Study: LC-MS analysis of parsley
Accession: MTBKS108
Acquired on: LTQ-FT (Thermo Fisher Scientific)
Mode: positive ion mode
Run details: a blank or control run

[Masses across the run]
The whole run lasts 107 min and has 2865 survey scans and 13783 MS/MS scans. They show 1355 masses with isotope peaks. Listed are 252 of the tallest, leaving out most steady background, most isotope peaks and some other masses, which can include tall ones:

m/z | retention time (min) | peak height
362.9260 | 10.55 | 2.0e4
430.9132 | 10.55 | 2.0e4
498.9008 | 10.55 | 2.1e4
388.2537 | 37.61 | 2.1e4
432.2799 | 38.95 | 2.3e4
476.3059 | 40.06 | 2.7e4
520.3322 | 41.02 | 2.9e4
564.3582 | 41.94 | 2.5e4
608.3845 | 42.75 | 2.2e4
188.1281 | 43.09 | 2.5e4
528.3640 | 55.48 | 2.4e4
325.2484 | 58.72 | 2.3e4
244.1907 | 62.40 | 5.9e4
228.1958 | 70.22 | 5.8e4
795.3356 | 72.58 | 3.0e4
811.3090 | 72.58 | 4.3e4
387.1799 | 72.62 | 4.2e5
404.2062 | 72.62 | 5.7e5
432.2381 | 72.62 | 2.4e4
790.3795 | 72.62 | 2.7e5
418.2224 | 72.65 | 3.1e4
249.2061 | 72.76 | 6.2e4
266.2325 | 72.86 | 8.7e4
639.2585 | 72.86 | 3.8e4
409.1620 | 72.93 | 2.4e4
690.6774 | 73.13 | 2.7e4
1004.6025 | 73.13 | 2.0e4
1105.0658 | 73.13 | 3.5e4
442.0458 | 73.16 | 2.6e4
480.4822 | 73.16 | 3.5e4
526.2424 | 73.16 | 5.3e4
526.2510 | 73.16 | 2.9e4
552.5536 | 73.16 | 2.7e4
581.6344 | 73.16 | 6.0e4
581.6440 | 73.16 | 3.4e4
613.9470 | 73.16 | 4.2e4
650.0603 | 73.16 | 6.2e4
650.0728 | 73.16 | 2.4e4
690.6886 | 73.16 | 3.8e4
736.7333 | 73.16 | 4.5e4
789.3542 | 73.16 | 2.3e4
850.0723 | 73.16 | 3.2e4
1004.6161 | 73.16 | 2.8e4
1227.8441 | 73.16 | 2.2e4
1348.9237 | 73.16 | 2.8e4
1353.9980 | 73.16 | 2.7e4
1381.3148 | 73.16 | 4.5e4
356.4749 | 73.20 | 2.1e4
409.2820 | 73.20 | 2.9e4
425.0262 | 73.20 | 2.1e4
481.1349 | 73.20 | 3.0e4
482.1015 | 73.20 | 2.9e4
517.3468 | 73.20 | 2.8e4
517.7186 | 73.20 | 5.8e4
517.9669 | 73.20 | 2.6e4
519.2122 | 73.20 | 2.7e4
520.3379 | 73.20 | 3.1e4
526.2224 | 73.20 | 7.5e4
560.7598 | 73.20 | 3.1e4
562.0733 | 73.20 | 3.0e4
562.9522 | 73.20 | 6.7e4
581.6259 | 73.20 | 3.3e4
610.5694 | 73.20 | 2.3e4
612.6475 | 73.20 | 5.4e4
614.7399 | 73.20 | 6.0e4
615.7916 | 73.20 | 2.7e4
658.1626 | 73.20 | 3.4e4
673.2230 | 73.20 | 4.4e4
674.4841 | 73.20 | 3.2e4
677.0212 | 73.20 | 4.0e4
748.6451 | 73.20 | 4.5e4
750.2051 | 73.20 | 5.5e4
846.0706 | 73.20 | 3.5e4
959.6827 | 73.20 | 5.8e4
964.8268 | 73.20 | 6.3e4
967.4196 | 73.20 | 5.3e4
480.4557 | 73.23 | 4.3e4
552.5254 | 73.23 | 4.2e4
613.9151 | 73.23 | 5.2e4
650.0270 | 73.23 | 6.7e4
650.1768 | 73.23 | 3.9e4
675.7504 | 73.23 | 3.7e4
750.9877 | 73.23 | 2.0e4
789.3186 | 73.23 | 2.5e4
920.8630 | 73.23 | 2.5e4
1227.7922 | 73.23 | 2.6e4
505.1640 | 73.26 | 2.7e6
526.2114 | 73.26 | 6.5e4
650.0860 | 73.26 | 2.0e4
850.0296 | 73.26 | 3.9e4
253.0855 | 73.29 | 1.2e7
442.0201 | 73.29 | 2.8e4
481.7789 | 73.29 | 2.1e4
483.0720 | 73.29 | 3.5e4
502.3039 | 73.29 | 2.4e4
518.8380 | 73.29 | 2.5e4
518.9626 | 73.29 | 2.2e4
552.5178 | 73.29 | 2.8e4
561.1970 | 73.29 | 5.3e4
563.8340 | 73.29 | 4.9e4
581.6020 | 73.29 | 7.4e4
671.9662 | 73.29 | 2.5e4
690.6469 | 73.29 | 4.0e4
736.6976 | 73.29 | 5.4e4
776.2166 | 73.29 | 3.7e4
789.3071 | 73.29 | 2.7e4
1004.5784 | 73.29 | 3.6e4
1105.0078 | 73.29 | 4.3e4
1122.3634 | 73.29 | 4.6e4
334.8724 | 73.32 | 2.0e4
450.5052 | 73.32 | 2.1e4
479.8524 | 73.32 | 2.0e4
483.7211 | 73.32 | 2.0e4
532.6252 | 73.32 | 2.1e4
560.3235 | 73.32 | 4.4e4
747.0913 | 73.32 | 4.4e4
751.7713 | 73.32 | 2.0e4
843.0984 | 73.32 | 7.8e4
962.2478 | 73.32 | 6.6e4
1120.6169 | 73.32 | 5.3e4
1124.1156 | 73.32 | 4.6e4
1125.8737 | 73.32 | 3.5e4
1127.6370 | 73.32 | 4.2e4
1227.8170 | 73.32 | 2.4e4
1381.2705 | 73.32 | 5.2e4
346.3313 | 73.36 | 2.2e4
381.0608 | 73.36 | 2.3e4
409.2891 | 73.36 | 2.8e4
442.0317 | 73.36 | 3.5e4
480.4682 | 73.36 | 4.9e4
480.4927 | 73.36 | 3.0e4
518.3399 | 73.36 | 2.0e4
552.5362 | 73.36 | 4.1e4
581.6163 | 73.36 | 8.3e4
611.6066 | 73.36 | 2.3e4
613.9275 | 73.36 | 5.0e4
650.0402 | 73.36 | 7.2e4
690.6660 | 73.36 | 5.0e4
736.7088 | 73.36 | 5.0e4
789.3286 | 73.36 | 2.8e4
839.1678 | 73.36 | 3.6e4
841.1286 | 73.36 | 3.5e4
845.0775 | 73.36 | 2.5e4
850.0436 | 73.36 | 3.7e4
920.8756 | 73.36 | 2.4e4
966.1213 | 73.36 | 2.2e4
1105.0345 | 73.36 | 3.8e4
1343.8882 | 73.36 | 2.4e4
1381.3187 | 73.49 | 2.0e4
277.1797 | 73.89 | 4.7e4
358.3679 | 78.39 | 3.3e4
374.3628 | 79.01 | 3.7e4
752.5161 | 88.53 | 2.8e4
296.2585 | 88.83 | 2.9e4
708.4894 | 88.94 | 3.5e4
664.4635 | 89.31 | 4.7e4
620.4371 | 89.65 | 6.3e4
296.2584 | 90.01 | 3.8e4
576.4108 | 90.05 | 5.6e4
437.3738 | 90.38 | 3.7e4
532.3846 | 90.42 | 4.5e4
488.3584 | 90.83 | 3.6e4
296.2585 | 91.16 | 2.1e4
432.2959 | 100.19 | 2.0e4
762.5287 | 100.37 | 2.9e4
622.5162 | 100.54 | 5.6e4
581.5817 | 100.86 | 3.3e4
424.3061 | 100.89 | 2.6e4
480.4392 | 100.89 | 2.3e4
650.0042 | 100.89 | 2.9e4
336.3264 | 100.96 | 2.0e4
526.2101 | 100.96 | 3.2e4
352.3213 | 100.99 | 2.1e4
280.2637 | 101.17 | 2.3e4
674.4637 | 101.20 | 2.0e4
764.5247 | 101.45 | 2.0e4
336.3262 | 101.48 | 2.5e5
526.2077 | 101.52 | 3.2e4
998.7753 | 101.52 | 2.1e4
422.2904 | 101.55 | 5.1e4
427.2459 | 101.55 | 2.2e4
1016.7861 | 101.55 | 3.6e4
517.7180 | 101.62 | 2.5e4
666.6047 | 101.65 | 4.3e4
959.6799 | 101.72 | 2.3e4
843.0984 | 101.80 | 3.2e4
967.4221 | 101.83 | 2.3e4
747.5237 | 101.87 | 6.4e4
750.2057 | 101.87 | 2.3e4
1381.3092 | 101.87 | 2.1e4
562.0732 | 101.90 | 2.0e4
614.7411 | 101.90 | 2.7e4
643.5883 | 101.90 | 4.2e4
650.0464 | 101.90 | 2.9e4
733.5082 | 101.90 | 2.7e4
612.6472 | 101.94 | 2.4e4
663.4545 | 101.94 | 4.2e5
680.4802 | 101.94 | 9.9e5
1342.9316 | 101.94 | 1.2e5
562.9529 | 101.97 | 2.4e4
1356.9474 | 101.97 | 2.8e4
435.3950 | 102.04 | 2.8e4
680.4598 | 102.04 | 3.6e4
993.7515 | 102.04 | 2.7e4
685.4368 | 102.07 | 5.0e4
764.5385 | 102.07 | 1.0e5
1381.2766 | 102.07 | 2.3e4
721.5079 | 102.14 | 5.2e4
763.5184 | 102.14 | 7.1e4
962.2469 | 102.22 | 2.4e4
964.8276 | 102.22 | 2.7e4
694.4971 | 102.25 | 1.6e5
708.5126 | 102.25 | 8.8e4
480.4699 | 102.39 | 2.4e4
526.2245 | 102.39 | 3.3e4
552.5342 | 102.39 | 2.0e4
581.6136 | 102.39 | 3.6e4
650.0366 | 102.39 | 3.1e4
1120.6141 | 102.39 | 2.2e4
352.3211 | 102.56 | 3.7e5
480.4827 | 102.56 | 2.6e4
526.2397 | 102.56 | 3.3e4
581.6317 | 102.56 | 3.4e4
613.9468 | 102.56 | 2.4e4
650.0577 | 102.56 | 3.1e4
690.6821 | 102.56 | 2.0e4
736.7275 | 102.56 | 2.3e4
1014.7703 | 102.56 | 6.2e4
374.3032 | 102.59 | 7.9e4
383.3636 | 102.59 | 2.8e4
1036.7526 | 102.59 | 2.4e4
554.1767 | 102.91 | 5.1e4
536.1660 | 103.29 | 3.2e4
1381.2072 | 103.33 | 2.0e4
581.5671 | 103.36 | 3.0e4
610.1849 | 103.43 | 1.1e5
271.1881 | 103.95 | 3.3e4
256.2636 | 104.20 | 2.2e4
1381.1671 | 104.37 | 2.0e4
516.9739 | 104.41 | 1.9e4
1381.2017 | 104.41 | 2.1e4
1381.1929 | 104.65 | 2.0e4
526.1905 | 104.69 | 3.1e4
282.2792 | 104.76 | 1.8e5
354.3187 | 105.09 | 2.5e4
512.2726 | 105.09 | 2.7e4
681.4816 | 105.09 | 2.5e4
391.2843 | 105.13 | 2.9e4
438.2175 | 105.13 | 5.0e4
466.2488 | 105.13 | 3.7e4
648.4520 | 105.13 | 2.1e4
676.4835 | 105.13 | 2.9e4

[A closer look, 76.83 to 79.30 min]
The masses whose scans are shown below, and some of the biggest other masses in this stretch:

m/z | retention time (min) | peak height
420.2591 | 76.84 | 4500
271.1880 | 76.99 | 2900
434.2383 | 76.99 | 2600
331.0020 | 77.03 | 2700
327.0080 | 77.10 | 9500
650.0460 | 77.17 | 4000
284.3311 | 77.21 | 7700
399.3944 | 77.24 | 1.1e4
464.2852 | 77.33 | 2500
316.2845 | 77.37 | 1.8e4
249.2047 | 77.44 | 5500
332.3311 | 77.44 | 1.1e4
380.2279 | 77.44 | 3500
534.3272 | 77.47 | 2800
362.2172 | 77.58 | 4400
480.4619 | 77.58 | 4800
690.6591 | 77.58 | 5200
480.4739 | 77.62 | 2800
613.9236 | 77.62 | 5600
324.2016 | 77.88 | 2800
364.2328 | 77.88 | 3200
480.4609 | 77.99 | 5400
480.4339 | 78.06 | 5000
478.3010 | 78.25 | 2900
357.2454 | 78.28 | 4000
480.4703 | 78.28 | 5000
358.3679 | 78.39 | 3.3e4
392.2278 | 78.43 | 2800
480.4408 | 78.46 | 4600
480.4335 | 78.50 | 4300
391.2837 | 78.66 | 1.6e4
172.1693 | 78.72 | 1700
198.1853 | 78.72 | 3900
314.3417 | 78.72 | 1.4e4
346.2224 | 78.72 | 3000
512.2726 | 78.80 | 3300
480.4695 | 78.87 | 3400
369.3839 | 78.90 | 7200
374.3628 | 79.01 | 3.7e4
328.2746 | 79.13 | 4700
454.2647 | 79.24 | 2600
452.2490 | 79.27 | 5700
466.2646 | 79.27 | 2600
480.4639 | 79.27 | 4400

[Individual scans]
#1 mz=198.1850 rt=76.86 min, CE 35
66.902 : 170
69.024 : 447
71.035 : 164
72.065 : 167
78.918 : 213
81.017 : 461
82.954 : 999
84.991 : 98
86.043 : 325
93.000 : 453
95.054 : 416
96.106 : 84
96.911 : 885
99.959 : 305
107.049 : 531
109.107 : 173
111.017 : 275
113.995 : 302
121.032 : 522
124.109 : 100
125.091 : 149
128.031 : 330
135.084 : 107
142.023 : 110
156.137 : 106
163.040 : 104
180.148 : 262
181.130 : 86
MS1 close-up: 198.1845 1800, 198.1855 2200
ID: Tentative composition C12H24NO+. Much of the strong signal is not assigned to this ion.

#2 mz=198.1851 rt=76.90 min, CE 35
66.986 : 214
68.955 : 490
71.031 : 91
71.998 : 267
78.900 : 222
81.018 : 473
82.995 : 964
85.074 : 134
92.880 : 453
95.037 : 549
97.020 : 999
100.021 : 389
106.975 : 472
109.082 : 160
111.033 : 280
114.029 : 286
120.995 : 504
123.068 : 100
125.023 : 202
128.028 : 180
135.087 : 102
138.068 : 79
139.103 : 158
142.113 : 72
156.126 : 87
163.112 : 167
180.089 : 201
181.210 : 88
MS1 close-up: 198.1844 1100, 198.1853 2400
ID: Tentative composition C12H24NO+. Much of the strong signal is not assigned to this ion.

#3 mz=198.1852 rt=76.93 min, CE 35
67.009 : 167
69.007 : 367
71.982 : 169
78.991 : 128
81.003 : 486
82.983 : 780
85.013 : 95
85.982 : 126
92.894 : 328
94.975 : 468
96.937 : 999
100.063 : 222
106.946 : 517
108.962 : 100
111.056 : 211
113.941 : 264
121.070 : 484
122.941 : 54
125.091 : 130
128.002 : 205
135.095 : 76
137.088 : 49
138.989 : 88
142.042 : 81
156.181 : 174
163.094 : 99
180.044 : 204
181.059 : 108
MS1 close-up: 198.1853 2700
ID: Tentative composition C12H24NO+. Much of the strong signal is not assigned to this ion.

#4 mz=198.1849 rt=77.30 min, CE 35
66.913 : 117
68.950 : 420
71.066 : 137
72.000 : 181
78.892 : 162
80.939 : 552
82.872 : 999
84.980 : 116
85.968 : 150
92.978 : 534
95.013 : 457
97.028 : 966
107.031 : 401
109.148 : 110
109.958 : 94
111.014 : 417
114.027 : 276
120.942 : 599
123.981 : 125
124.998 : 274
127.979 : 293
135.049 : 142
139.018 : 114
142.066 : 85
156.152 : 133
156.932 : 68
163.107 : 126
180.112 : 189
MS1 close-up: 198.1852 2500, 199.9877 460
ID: Tentative composition C12H24NO+. Much of the strong signal is not assigned to this ion.

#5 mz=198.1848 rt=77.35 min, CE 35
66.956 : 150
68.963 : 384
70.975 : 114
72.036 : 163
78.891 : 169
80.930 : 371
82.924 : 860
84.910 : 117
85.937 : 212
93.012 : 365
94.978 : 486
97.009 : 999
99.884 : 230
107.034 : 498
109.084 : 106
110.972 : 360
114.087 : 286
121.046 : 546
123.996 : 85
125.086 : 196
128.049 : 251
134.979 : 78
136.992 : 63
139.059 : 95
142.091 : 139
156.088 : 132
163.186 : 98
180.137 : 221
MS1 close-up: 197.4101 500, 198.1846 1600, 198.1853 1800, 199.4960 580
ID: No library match. No confident formula. The spectrum may be mixed.

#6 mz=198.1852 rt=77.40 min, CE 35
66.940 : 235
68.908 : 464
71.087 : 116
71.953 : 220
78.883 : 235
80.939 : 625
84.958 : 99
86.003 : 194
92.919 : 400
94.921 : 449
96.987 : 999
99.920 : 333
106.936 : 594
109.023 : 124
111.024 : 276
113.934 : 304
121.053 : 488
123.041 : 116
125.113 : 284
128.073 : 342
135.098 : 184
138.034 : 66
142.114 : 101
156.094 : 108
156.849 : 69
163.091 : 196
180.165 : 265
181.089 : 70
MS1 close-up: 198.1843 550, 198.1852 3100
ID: Tentative composition C12H24NO+. Much of the strong signal is not assigned to this ion.

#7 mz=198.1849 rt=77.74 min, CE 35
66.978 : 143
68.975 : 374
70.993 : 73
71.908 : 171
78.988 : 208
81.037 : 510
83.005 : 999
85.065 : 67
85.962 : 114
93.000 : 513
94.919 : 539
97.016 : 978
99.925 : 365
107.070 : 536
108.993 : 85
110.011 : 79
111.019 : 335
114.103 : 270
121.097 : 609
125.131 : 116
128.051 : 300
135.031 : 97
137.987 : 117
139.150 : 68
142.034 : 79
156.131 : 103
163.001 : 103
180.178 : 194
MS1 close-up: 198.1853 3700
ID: Tentative composition C12H24NO+. Much of the strong signal is not assigned to this ion.

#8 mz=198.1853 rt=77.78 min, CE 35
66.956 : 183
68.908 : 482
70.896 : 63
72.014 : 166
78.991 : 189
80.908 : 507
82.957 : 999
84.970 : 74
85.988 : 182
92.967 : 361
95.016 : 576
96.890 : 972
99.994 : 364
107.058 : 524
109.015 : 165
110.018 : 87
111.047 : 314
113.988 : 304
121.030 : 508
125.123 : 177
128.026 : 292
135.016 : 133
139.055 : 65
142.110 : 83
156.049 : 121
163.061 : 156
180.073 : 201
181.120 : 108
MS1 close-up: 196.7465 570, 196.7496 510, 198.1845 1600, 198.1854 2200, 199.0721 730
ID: Tentative composition C12H24NO+. Much of the strong signal is not assigned to this ion.

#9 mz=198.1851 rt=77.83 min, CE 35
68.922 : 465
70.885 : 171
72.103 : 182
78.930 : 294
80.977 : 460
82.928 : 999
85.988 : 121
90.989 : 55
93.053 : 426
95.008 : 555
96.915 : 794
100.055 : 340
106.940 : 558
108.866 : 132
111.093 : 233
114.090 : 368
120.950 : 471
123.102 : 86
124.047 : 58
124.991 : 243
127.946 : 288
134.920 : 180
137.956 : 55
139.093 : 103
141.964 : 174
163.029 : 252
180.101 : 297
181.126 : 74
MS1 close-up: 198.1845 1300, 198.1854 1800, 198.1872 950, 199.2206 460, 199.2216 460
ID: Tentative composition C12H24NO+. Much of the strong signal is not assigned to this ion. The spectrum may be mixed.

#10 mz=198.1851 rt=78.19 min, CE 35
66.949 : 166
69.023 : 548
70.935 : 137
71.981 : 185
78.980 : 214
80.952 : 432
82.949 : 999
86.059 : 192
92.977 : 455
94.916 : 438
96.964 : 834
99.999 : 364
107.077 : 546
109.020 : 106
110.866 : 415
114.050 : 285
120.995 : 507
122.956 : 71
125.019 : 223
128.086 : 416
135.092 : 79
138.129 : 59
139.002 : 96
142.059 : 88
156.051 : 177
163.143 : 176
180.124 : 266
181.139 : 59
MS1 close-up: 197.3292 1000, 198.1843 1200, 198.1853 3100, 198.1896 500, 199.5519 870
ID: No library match. No confident formula.

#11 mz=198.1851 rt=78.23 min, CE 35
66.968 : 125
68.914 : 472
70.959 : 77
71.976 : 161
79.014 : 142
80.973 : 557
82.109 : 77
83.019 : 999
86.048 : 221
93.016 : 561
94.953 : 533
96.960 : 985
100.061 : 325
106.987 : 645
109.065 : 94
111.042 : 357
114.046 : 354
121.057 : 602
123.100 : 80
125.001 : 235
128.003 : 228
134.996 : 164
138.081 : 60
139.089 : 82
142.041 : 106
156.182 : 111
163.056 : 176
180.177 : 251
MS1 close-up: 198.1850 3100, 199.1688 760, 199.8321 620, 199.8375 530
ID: Tentative composition C12H24NO+. Much of the strong signal is not assigned to this ion.

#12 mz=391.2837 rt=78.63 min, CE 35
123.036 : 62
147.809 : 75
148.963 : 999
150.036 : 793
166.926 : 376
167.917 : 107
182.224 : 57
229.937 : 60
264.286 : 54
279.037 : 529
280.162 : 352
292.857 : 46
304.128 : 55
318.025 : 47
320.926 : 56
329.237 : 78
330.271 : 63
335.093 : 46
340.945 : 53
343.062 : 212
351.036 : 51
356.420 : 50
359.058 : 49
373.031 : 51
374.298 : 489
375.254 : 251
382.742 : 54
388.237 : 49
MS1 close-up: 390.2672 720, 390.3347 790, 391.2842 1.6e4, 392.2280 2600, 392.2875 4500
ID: Tentative composition C24H39O4+. A better scan would help confirm this. Much of the strong signal is not assigned to this ion.

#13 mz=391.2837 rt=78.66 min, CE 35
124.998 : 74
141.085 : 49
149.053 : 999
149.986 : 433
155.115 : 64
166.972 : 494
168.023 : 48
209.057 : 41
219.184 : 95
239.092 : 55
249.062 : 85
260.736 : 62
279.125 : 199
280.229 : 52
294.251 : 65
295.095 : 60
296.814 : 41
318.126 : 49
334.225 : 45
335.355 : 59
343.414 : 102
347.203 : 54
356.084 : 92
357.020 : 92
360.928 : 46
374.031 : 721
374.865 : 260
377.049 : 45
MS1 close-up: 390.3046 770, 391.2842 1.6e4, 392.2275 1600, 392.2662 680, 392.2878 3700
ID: Tentative composition C24H39O4+. A better scan would help confirm this. Much of the strong signal is not assigned to this ion.

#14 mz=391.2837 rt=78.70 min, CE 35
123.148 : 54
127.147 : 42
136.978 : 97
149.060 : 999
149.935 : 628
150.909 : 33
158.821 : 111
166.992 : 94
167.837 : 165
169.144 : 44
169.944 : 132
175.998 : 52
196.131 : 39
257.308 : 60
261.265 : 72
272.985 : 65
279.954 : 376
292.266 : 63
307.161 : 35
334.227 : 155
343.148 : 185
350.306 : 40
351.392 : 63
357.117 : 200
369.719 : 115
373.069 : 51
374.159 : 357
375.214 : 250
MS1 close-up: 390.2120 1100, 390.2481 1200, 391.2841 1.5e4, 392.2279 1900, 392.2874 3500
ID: Tentative composition C24H39O4+. Much of the strong signal is not assigned to this ion.

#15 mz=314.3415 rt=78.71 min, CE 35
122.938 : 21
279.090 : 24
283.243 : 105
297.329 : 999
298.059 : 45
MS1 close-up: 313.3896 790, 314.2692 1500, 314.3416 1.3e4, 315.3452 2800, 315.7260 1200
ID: Tentative composition C20H44NO+. A better scan would help confirm this. Much of the strong signal is not assigned to this ion.

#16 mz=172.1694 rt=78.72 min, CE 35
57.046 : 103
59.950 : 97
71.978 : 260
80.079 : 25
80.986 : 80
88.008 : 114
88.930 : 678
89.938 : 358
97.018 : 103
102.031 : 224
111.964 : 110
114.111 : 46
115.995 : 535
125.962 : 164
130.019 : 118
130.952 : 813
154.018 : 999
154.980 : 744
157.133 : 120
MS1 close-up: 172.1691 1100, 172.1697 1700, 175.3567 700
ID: Tentative composition C10H22NO+. Much of the strong signal is not assigned to this ion.

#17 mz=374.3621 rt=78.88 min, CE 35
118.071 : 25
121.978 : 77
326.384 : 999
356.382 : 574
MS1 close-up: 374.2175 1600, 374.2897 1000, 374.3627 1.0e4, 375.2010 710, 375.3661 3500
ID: Tentative composition C22H48NO3+. A better scan would help confirm this. Much of the strong signal is not assigned to this ion.

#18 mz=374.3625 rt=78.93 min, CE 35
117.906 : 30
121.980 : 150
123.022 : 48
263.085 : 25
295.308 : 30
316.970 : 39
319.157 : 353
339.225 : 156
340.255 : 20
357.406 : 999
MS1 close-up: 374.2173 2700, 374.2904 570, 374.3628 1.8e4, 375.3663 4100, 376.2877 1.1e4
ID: Tentative composition C22H48NO3+. A better scan would help confirm this. Much of the strong signal is not assigned to this ion.

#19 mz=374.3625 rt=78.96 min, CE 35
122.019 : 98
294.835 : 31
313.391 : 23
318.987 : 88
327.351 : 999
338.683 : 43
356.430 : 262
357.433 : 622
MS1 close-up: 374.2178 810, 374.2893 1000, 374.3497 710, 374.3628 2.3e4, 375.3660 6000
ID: Tentative composition C22H48NO3+. A better scan would help confirm this.

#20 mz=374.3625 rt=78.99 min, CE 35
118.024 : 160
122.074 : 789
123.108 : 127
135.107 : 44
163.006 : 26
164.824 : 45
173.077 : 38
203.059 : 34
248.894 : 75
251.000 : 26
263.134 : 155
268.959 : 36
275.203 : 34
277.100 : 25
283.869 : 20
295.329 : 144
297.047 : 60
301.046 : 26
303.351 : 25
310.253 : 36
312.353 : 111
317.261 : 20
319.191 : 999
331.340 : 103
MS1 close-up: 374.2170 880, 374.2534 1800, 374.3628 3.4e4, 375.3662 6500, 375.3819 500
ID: Tentative composition C22H48NO3+. A better scan would help confirm this. Much of the strong signal is not assigned to this ion.

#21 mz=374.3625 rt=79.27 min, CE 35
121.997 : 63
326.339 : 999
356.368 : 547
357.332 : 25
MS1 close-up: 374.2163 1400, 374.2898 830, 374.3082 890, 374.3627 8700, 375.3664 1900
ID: Tentative composition C22H48NO3+. A better scan would help confirm this.

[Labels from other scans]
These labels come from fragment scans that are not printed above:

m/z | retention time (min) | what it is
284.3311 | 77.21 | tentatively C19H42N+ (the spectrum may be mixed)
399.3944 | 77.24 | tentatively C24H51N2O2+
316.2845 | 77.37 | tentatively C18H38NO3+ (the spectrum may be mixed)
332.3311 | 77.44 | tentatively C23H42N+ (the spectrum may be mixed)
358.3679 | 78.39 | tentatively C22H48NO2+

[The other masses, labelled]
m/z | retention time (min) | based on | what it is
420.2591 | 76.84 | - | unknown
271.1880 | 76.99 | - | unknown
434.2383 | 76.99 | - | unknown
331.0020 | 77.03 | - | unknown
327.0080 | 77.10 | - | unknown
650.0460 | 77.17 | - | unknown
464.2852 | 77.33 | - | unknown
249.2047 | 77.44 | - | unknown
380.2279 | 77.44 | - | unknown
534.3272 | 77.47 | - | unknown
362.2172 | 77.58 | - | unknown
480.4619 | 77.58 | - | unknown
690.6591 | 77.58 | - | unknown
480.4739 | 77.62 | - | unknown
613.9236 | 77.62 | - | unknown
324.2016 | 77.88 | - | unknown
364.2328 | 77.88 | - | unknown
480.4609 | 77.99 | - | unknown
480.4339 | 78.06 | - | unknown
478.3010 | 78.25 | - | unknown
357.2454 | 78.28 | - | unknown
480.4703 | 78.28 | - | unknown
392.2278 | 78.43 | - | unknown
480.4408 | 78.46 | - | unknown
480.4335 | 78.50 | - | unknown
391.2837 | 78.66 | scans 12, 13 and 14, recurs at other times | tentatively C24H39O4+ (the spectrum may be mixed) (perhaps background, or a peak's tail)
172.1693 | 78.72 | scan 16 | tentatively C10H22NO+ (the spectrum may be mixed)
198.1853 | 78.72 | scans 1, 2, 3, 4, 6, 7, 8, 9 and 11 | tentatively C12H24NO+ (the spectrum may be mixed)
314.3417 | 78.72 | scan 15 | tentatively C20H44NO+ (the spectrum may be mixed)
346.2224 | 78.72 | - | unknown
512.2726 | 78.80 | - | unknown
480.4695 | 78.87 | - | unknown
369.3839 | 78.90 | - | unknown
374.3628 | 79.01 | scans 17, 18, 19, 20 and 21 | tentatively C22H48NO3+ (the spectrum may be mixed)
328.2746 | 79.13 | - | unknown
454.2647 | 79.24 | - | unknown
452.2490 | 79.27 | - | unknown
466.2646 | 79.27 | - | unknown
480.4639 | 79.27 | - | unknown